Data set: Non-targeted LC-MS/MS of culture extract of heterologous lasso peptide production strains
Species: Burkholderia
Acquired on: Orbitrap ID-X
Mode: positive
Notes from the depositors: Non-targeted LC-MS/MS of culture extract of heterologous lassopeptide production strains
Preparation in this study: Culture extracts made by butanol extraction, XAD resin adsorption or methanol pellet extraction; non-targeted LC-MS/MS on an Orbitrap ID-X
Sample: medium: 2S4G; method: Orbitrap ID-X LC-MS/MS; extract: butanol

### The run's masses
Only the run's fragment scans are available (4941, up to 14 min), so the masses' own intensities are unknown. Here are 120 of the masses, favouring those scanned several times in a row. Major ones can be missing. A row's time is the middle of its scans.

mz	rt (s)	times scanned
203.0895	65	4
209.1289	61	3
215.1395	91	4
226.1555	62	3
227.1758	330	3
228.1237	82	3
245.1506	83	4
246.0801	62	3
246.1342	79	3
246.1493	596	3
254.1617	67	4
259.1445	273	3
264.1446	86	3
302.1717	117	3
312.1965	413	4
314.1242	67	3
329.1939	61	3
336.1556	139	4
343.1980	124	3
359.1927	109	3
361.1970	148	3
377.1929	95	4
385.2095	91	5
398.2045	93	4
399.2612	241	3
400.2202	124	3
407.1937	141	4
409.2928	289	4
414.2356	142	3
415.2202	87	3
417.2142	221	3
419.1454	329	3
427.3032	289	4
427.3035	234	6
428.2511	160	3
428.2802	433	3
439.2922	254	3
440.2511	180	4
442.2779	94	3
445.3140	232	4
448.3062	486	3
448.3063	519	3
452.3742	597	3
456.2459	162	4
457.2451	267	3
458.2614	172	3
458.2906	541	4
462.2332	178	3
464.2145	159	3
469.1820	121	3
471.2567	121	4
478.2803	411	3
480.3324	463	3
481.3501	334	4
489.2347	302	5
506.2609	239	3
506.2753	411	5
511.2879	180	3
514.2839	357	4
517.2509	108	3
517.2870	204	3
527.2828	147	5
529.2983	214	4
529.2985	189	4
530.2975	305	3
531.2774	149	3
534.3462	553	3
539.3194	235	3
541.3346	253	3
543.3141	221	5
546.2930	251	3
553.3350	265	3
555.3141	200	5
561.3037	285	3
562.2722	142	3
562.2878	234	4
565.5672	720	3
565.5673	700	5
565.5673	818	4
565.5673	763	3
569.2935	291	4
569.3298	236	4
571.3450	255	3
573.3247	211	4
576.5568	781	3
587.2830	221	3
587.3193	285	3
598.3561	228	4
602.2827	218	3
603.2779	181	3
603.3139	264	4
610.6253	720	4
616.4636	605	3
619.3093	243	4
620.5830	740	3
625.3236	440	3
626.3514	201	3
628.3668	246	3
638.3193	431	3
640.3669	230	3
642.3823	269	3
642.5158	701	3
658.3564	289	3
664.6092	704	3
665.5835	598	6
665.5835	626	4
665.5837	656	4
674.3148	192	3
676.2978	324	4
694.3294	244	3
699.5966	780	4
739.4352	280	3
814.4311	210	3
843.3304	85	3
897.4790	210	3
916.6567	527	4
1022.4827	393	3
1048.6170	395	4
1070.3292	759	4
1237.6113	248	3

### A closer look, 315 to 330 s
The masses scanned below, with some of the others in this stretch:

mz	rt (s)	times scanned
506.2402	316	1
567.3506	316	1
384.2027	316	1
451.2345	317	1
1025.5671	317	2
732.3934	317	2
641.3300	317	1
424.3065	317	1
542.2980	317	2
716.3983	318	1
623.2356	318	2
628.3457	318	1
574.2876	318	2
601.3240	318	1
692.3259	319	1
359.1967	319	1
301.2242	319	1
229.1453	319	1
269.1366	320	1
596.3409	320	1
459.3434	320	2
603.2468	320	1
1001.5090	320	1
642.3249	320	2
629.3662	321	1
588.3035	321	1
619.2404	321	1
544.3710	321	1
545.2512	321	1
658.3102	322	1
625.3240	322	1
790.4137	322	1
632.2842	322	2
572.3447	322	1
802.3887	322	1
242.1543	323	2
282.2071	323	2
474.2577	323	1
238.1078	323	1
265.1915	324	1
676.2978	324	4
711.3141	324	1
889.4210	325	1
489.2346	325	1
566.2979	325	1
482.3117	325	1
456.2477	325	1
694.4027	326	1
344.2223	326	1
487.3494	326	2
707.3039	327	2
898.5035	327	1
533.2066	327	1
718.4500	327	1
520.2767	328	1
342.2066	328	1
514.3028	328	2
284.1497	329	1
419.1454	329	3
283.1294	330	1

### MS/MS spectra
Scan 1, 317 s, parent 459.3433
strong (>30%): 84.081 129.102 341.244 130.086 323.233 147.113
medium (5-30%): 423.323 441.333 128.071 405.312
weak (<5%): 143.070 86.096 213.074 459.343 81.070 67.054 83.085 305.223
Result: Likely formula C24H46N2O6 ([M+H]+, ion C24H47N2O6+).
Peaks: 459.343: C24H47N2O6+ (precursor) | 441.333: C24H45N2O5+ (loss of H2O) | 423.323: C24H43N2O4+ (loss of 2 H2O) | 405.312: C24H41N2O3+ (loss of 3 H2O) | 341.244: C18H33N2O4+ (loss of C6H14O2) | 147.113: C6H15N2O2+ | 143.070: C7H11O3+ | 130.086: C6H12NO2+ | 129.102: C6H13N2O+ | 128.071: C6H10NO2+ | 86.096: C5H12N+ | 84.081: C5H10N+

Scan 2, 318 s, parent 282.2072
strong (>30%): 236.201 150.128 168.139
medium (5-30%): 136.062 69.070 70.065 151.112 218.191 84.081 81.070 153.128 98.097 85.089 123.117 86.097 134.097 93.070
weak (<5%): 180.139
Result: Likely formula C16H27NO3 ([M+H]+, ion C16H28NO3+).
Peaks: 236.201: C15H26NO+ (loss of CH2O2) | 218.191: C15H24N+ (loss of CH2O2 + H2O) | 180.139: C11H18NO+ (loss of C5H10O2) | 168.139: C10H18NO+ (loss of C6H10O2) | 153.128: C10H17O+ (loss of C6H11NO2) | 151.112: C10H15O+ (loss of C6H13NO2) | 150.128: C10H16N+ (loss of C6H12O3) | 134.097: C9H12N+ (loss of C7H16O3) | 123.117: C9H15+ (loss of C7H13NO3) | 98.097: C6H12N+ (loss of C10H16O3) | 93.070: C7H9+ (loss of C9H19NO3) | 86.097: C5H12N+ (loss of C11H16O3) | 84.081: C5H10N+ (loss of C11H18O3) | 81.070: C6H9+ | 70.065: C4H8N+ | 69.070: C5H9+

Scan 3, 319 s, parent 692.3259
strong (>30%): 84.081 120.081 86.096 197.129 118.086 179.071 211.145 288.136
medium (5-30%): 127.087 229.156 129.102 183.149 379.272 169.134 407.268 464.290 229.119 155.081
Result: Small ions: 169.134 C9H17N2O+, 155.081 C7H11N2O2+, 129.102 C6H13N2O+, 127.087 C6H11N2O+, 120.081 C8H10N+, 118.086 C5H12NO2+, 86.096 C5H12N+, 84.081 C5H10N+. Often a marker: 120.081 (phenylalanine immonium), 86.096 (leucine or isoleucine immonium), 84.081 (lysine or pipecolate immonium); isomers are possible.

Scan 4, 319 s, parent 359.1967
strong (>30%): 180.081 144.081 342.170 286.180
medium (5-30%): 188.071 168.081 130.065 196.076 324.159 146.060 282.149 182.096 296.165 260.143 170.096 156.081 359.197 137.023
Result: Likely formula C20H26N2O4 ([M+H]+, ion C20H27N2O4+).
Peaks: 359.197: C20H27N2O4+ (precursor) | 342.170: C20H24NO4+ (loss of NH3) | 324.159: C20H22NO3+ (loss of H2O + NH3) | 296.165: C19H22NO2+ (loss of CH5NO2) | 286.180: C18H24NO2+ (loss of C2H3NO2) | 282.149: C18H20NO2+ (loss of C2H7NO2) | 260.143: C19H18N+ | 196.076: C13H10NO+ (loss of C7H17NO3) | 188.071: C11H10NO2+ (loss of C9H17NO2) | 182.096: C13H12N+ (loss of C7H15NO4) | 180.081: C13H10N+ (loss of C7H17NO4) | 170.096: C12H12N+ (loss of C8H15NO4) | 168.081: C12H10N+ (loss of C8H17NO4) | 156.081: C11H10N+ | 146.060: C9H8NO+ | 144.081: C10H10N+ | 137.023: C7H5O3+ | 130.065: C9H8N+
Structure candidates for C20H26N2O4 [M+H]+, most likely first: O=C(O)CCCCCCCC1NC(C(=O)O)Cc2c1[nH]c1ccccc21 (in silico), p=0.15 | none of these, p=0.85

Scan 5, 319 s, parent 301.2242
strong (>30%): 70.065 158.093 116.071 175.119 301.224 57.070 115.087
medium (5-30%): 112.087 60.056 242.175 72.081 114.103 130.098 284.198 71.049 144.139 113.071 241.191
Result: Likely formula C14H28N4O3 ([M+H]+, ion C14H29N4O3+).
Peaks: 301.224: C14H29N4O3+ (precursor) | 284.198: C14H26N3O3+ (loss of NH3) | 242.175: C13H24NO3+ (loss of CH5N3) | 241.191: C13H25N2O2+ (loss of CH4N2O) | 175.119: C6H15N4O2+ (loss of C8H14O) | 158.093: C6H12N3O2+ (loss of C8H17NO) | 144.139: C8H18NO+ (loss of C6H11N3O2) | 130.098: C5H12N3O+ (loss of C9H17NO2) | 116.071: C5H10NO2+ (loss of C9H19N3O) | 115.087: C5H11N2O+ (loss of C9H18N2O2) | 114.103: C5H12N3+ (loss of C9H17NO3) | 113.071: C5H9N2O+ (loss of C9H20N2O2) | 112.087: C5H10N3+ (loss of C9H19NO3) | 72.081: C4H10N+ | 71.049: C4H7O+ | 70.065: C4H8N+ | 57.070: C4H9+
Structure candidates for C14H28N4O3 [M+H]+, most likely first: 5-(diaminomethylideneamino)-2-(octanoylamino)pentanoic acid, CCCCCCCC(=O)NC(CCCNC(=N)N)C(=O)O (in silico), p=0.12 | none of these, p=0.88

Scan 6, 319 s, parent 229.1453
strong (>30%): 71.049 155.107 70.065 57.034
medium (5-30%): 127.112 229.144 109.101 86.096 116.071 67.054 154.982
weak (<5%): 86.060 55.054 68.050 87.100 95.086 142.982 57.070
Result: Small ions: 155.107 C9H15O2+, 127.112 C8H15O+, 109.101 C8H13+, 86.096 C5H12N+, 71.049 C4H7O+, 70.065 C4H8N+, 67.054 C5H7+, 57.034 C3H5O+. Often a marker: 86.096 (leucine or isoleucine immonium), 70.065 (proline immonium); isomers are possible.

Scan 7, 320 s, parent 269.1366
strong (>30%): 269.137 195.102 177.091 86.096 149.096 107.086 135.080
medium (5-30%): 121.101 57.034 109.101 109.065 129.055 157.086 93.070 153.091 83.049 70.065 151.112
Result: Small ions: 157.086 C8H13O3+, 151.112 C10H15O+, 149.096 C10H13O+, 135.080 C9H11O+, 129.055 C6H9O3+, 121.101 C9H13+, 109.101 C8H13+, 109.065 C7H9O+, 107.086 C8H11+, 93.070 C7H9+, 86.096 C5H12N+, 83.049 C5H7O+, 70.065 C4H8N+, 57.034 C3H5O+. Often a marker: 86.096 (leucine or isoleucine immonium); isomers are possible.

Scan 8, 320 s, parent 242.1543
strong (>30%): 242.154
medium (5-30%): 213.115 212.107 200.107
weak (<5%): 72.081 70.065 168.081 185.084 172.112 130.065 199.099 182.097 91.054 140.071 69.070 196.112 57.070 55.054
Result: Composition C16H20NO+; not identified further.
Peaks: 242.154: C16H20NO+ (precursor) | 213.115: C14H15NO+• | 212.107: C14H14NO+ (loss of C2H6) | 200.107: C13H14NO+ (loss of C3H6) | 199.099: C13H13NO+• | 196.112: C14H14N+ (loss of C2H6O) | 185.084: C12H11NO+• | 182.097: C13H12N+ (loss of C3H8O) | 172.112: C12H14N+ (loss of C4H6O) | 168.081: C12H10N+ (loss of C4H10O) | 130.065: C9H8N+ (loss of C7H12O) | 91.054: C7H7+ (loss of C9H13NO) | 72.081: C4H10N+ (loss of C12H10O) | 70.065: C4H8N+ (loss of C12H12O) | 69.070: C5H9+ (loss of C11H11NO) | 57.070: C4H9+ (loss of C12H11NO) | 55.054: C4H7+ (loss of C12H13NO)

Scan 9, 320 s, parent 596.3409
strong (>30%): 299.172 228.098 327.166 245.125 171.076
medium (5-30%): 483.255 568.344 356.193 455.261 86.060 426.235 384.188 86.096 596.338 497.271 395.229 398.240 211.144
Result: Likely formula C27H45N7O8 ([M+H]+, ion C27H46N7O8+).
Peaks: 596.338: C27H46N7O8+ (precursor) | 568.344: C26H46N7O7+ (loss of CO) | 497.271: C22H37N6O7+ (loss of C5H9NO) | 483.255: C21H35N6O7+ (loss of C6H11NO) | 455.261: C20H35N6O6+ (loss of C7H11NO2) | 426.235: C19H32N5O6+ (loss of C8H14N2O2) | 398.240: C18H32N5O5+ (loss of C9H14N2O3) | 395.229: C19H31N4O5+ | 384.188: C16H26N5O6+ | 356.193: C15H26N5O5+ | 327.166: C14H23N4O5+ | 299.172: C13H23N4O4+ | 245.125: C9H17N4O4+ | 228.098: C9H14N3O4+ | 211.144: C11H19N2O2+ | 171.076: C7H11N2O3+ | 86.096: C5H12N+ | 86.060: C4H8NO+

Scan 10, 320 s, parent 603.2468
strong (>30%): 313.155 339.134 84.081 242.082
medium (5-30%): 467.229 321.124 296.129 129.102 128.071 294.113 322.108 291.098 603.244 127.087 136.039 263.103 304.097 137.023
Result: Likely formula C32H34N4O8 ([M+H]+, ion C32H35N4O8+).
Peaks: 603.244: C32H35N4O8+ (precursor) | 467.229: C25H31N4O5+ (loss of C7H4O3) | 339.134: C19H19N2O4+ | 322.108: C19H16NO4+ | 321.124: C19H17N2O3+ | 313.155: C18H21N2O3+ | 304.097: C19H14NO3+ | 296.129: C18H18NO3+ | 294.113: C18H16NO3+ | 291.098: C14H15N2O5+ | 263.103: C13H15N2O4+ | 242.082: C14H12NO3+ | 137.023: C7H5O3+ | 136.039: C7H6NO2+ | 129.102: C6H13N2O+ | 128.071: C6H10NO2+ | 127.087: C6H11N2O+ | 84.081: C5H10N+

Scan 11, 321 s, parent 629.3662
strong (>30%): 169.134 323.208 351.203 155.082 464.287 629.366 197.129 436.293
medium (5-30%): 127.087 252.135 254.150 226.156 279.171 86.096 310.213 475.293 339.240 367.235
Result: Likely formula C32H48N6O7 ([M+H]+, ion C32H49N6O7+). Class: Polypeptides.
Peaks: 629.366: C32H49N6O7+ (precursor) | 475.293: C25H39N4O5+ (loss of C7H10N2O2) | 464.287: C23H38N5O5+ (loss of C9H11NO2) | 436.293: C22H38N5O4+ (loss of C10H11NO3) | 367.235: C18H31N4O4+ | 351.203: C17H27N4O4+ | 339.240: C17H31N4O3+ | 323.208: C16H27N4O3+ | 310.213: C16H28N3O3+ | 279.171: C15H23N2O3+ | 254.150: C12H20N3O3+ | 252.135: C12H18N3O3+ | 226.156: C11H20N3O2+ | 197.129: C10H17N2O2+ | 169.134: C9H17N2O+ | 155.082: C7H11N2O2+ | 127.087: C6H11N2O+ | 86.096: C5H12N+

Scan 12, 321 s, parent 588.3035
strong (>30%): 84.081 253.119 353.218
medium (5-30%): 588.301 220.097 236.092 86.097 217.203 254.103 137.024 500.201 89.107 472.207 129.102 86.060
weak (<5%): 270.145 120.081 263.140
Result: Ion formula probably C29H42N5O8+. This spectrum alone may not be enough to confirm it.
Peaks: 588.301: C29H42N5O8+ (precursor) | 500.201: C25H30N3O8+ (loss of C4H12N2) | 472.207: C24H30N3O7+ (loss of C5H12N2O) | 270.145: C12H20N3O4+ | 263.140: C14H19N2O3+ | 254.103: C12H16NO5+ | 253.119: C12H17N2O4+ | 220.097: C12H14NO3+ | 217.203: C10H25N4O+ | 137.024: C7H5O3+ | 129.102: C6H13N2O+ | 120.081: C8H10N+ | 89.107: C4H13N2+ | 86.097: C5H12N+ | 86.060: C4H8NO+ | 84.081: C5H10N+
Structure candidates for C29H41N5O8 [M+H]+, most likely first: CC(C)C(NC(=O)C1CCCN1)C(=O)NC(CCC(=O)O)C(=O)N1CCCC1C(=O)NC(Cc1ccccc1)C(=O)O, p=0.21 | CC(C)C(N)C(=O)N1CCCC1C(=O)NC(CCC(=O)O)C(=O)N1CCCC1C(=O)NC(Cc1ccccc1)C(=O)O (in silico), p=0.03 | none of these, p=0.76

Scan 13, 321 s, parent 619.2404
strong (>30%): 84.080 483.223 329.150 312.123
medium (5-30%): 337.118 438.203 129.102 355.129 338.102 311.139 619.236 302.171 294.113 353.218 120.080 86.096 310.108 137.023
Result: Small ions: 129.102 C6H13N2O+, 120.080 C8H10N+, 86.096 C5H12N+, 84.080 C5H10N+. Often a marker: 84.080 (lysine or pipecolate immonium); isomers are possible. Formula candidates: C32H35N4O9+, score 0.30.

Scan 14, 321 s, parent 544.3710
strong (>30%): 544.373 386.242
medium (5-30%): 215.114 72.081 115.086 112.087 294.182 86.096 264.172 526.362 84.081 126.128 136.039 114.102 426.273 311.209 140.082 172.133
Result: Small ions: 172.133 C9H18NO2+, 140.082 C6H10N3O+, 126.128 C8H16N+, 115.086 C5H11N2O+, 114.102 C5H12N3+, 112.087 C5H10N3+, 86.096 C5H12N+, 84.081 C5H10N+, 72.081 C4H10N+. Often a marker: 86.096 (leucine or isoleucine immonium), 84.081 (lysine or pipecolate immonium); isomers are possible. Formula candidates: C26H50N5O7+, score 0.08.

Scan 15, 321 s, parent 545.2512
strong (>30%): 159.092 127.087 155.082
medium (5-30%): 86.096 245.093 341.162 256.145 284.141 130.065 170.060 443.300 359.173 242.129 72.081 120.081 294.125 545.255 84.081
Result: Likely formula C29H32N6O5 ([M+H]+, ion C29H33N6O5+).
Peaks: 545.255: C29H33N6O5+ (precursor) | 294.125: C17H16N3O2+ | 284.141: C18H20O3+• | 256.145: C15H18N3O+ | 245.093: C13H13N2O3+ | 242.129: C14H16N3O+ | 170.060: C11H8NO+ | 159.092: C10H11N2+ | 155.082: C7H11N2O2+ | 130.065: C9H8N+ | 127.087: C6H11N2O+ | 120.081: C8H10N+ | 86.096: C5H12N+ | 84.081: C5H10N+ | 72.081: C4H10N+
Structure candidates for C29H32N6O5 [M+H]+, most likely first: NC(Cc1c[nH]c2ccccc12)C(=O)N1CCCC1C(=O)NC(Cc1c[nH]c2ccccc12)C(=O)NCC(=O)O (in silico), p=0.18 | none of these, p=0.82

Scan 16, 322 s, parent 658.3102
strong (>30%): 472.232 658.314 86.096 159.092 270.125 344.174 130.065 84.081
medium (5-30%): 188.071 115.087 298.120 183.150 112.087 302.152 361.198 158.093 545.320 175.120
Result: Small ions: 159.092 C10H11N2+, 158.093 C6H12N3O2+, 130.065 C9H8N+, 115.087 C5H11N2O+, 112.087 C5H10N3+, 86.096 C5H12N+, 84.081 C5H10N+. Often a marker: 159.092 (tryptophan immonium), 130.065 (indole methylene), 86.096 (leucine or isoleucine immonium); isomers are possible.

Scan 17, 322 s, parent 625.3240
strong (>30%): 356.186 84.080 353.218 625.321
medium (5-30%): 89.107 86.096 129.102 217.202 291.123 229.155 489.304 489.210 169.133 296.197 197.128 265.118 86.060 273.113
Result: Small ions: 169.133 C9H17N2O+, 89.107 C4H13N2+, 86.096 C5H12N+, 86.060 C4H8NO+, 84.080 C5H10N+. Often a marker: 86.096 (leucine or isoleucine immonium), 84.080 (lysine or pipecolate immonium); isomers are possible.

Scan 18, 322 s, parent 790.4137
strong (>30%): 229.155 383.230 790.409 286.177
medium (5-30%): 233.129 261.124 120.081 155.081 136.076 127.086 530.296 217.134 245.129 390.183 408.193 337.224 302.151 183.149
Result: Small ions: 155.081 C7H11N2O2+, 136.076 C8H10NO+, 127.086 C6H11N2O+, 120.081 C8H10N+. Often a marker: 136.076 (tyrosine immonium), 120.081 (phenylalanine immonium); isomers are possible.

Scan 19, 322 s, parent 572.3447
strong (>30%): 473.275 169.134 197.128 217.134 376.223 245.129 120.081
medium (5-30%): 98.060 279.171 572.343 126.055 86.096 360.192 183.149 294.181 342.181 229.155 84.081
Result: [M+H]+ of C30H45N5O6; a weak lead is CC(C)CC(NC(=O)C(Cc1ccccc1)NC(=O)C1CCCN1C(=O)C1CCCN1C(=O)C(N)C(C)C)C(=O)O or something close to it.
Peaks: 572.343: C30H46N5O6+ (precursor) | 473.275: C25H37N4O5+ (loss of C5H9NO) | 376.223: C20H30N3O4+ (loss of C10H16N2O2) | 360.192: C19H26N3O4+ | 342.181: C19H24N3O3+ | 294.181: C15H24N3O3+ | 279.171: C15H23N2O3+ | 245.129: C14H17N2O2+ | 229.155: C11H21N2O3+ | 217.134: C13H17N2O+ | 197.128: C10H17N2O2+ | 183.149: C10H19N2O+ | 169.134: C9H17N2O+ | 126.055: C6H8NO2+ | 120.081: C8H10N+ | 98.060: C5H8NO+ | 86.096: C5H12N+ | 84.081: C5H10N+

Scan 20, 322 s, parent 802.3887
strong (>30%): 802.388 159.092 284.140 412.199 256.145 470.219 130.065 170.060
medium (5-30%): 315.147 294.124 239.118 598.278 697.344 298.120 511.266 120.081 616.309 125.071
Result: Likely formula C40H51N9O9 ([M+H]+, ion C40H52N9O9+).
Peaks: 802.388: C40H52N9O9+ (precursor) | 616.309: C29H42N7O8+ (loss of C11H10N2O) | 298.120: C16H16N3O3+ | 294.124: C17H16N3O2+ | 284.140: C16H18N3O2+ | 256.145: C15H18N3O+ | 239.118: C15H15N2O+ | 170.060: C11H8NO+ | 159.092: C10H11N2+ | 130.065: C9H8N+ | 125.071: C6H9N2O+ | 120.081: C8H10N+
Structure candidates for C40H51N9O9 [M+H]+, most likely first: CC(C)C(NC(=O)C(CCC(N)=O)NC(=O)C(Cc1c[nH]c2ccccc12)NC(=O)C1CCCN1C(=O)C(N)Cc1c[nH]c2ccccc12)C(=O)NC(CO)C(=O)O (in silico), p=0.18 | none of these, p=0.82

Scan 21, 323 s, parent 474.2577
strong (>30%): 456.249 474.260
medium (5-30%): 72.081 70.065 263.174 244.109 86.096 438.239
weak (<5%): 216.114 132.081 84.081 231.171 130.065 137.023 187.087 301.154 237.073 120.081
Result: Small ions: 86.096 C5H12N+, 72.081 C4H10N+, 70.065 C4H8N+.

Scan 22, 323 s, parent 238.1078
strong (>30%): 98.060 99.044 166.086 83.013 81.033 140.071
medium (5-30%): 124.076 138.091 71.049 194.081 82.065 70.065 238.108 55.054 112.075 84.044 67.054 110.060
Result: Composition C12H16NO4+; not identified further.
Peaks: 238.108: C12H16NO4+ (precursor) | 194.081: C10H12NO3+ (loss of C2H4O) | 166.086: C9H12NO2+ (loss of C3H4O2) | 140.071: C7H10NO2+ (loss of C5H6O2) | 138.091: C8H12NO+ (loss of C4H4O3) | 124.076: C7H10NO+ (loss of C5H6O3) | 112.075: C6H10NO+ (loss of C6H6O3) | 110.060: C6H8NO+ (loss of C6H8O3) | 99.044: C5H7O2+ (loss of C7H9NO2) | 98.060: C5H8NO+ (loss of C7H8O3) | 84.044: C4H6NO+ (loss of C8H10O3) | 83.013: C4H3O2+ (loss of C8H13NO2) | 82.065: C5H8N+ (loss of C7H8O4) | 81.033: C5H5O+ (loss of C7H11NO3) | 71.049: C4H7O+ (loss of C8H9NO3) | 70.065: C4H8N+ (loss of C8H8O4) | 67.054: C5H7+ (loss of C7H9NO4) | 55.054: C4H7+ (loss of C8H9NO4)

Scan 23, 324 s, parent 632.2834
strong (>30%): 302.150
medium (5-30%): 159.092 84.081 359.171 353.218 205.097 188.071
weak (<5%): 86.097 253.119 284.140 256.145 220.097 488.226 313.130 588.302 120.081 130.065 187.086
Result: Likely formula C32H37N7O7 ([M+H]+, ion C32H38N7O7+).
Peaks: 359.171: C18H23N4O4+ | 353.218: C17H29N4O4+ | 302.150: C16H20N3O3+ | 284.140: C16H18N3O2+ | 253.119: C12H17N2O4+ | 205.097: C11H13N2O2+ | 188.071: C11H10NO2+ | 159.092: C10H11N2+ | 86.097: C5H12N+ | 84.081: C5H10N+

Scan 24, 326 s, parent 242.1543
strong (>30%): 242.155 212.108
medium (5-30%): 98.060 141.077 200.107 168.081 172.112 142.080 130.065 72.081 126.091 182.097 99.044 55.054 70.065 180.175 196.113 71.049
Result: Ion formula probably C16H20NO+.
Peaks: 242.155: C16H20NO+ (precursor) | 212.108: C14H14NO+ (loss of C2H6) | 200.107: C13H14NO+ (loss of C3H6) | 196.113: C14H14N+ (loss of C2H6O) | 182.097: C13H12N+ (loss of C3H8O) | 172.112: C12H14N+ (loss of C4H6O) | 168.081: C12H10N+ (loss of C4H10O) | 130.065: C9H8N+ (loss of C7H12O) | 126.091: C7H12NO+ (loss of C9H8) | 98.060: C5H8NO+ (loss of C11H12) | 72.081: C4H10N+ (loss of C12H10O) | 71.049: C4H7O+ (loss of C12H13N) | 70.065: C4H8N+ (loss of C12H12O) | 55.054: C4H7+ (loss of C12H13NO)

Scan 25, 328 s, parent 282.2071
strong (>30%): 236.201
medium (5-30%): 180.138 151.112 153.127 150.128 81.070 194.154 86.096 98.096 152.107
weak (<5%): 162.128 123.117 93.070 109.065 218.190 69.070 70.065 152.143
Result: Likely formula C16H27NO3 ([M+H]+, ion C16H28NO3+).
Peaks: 236.201: C15H26NO+ (loss of CH2O2) | 194.154: C12H20NO+ (loss of C4H8O2) | 180.138: C11H18NO+ (loss of C5H10O2) | 162.128: C11H16N+ (loss of C5H12O3) | 153.127: C10H17O+ (loss of C6H11NO2) | 152.107: C9H14NO+ (loss of C7H14O2) | 151.112: C10H15O+ (loss of C6H13NO2) | 150.128: C10H16N+ (loss of C6H12O3) | 123.117: C9H15+ (loss of C7H13NO3) | 98.096: C6H12N+ (loss of C10H16O3) | 86.096: C5H12N+ (loss of C11H16O3) | 81.070: C6H9+

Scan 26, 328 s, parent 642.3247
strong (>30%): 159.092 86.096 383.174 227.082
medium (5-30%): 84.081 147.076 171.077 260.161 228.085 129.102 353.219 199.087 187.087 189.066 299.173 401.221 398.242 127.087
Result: Likely formula C31H43N7O8 ([M+H]+, ion C31H44N7O8+).
Peaks: 383.174: C22H25NO5+• | 353.219: C17H29N4O4+ | 299.173: C15H25NO5+• | 228.085: C8H12N4O4+• | 227.082: C13H11N2O2+ | 199.087: C12H11N2O+ | 189.066: C10H9N2O2+ | 187.087: C11H11N2O+ | 171.077: C7H11N2O3+ | 159.092: C10H11N2+ | 147.076: C5H11N2O3+ | 129.102: C6H13N2O+ | 127.087: C6H11N2O+ | 86.096: C5H12N+ | 84.081: C5H10N+

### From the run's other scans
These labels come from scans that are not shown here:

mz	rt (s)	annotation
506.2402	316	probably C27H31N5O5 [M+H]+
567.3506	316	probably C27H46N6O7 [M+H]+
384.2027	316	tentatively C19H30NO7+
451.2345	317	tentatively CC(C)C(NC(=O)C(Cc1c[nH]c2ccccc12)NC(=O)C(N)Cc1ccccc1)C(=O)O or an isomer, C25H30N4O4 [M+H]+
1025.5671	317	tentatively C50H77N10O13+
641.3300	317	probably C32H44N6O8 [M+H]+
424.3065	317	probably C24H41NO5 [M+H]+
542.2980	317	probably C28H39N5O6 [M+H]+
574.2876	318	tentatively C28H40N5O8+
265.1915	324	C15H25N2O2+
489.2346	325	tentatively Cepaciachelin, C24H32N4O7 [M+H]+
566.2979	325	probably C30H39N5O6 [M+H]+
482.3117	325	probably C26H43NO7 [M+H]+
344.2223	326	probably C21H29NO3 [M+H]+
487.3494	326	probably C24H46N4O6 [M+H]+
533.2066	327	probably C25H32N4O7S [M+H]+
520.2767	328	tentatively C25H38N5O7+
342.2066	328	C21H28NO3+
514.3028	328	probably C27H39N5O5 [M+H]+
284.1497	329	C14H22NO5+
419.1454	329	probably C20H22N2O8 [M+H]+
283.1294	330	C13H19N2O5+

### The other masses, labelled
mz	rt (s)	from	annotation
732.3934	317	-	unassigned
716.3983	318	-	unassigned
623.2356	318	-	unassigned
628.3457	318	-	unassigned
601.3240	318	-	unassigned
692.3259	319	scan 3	unassigned
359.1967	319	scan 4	probably C20H26N2O4 [M+H]+
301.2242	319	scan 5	probably C14H28N4O3 [M+H]+
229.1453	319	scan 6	unassigned
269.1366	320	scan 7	unassigned
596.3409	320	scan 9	probably C27H45N7O8 [M+H]+
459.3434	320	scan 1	probably C24H46N2O6 [M+H]+
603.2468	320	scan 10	probably C32H34N4O8 [M+H]+
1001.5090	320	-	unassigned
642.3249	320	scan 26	probably C31H43N7O8 [M+H]+
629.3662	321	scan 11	probably C32H48N6O7 [M+H]+
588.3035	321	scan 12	tentatively C29H42N5O8+
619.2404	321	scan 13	unassigned
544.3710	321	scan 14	unassigned
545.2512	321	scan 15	probably C29H32N6O5 [M+H]+
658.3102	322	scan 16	unassigned
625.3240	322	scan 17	unassigned
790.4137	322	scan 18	unassigned
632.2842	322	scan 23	probably C32H37N7O7 [M+H]+
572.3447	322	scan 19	tentatively CC(C)CC(NC(=O)C(Cc1ccccc1)NC(=O)C1CCCN1C(=O)C1CCCN1C(=O)C(N)C(C)C)C(=O)O or an isomer, C30H45N5O6 [M+H]+
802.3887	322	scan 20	probably C40H51N9O9 [M+H]+
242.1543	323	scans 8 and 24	C16H20NO+
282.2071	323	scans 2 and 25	probably C16H27NO3 [M+H]+
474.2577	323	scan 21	unassigned
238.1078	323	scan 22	C12H16NO4+
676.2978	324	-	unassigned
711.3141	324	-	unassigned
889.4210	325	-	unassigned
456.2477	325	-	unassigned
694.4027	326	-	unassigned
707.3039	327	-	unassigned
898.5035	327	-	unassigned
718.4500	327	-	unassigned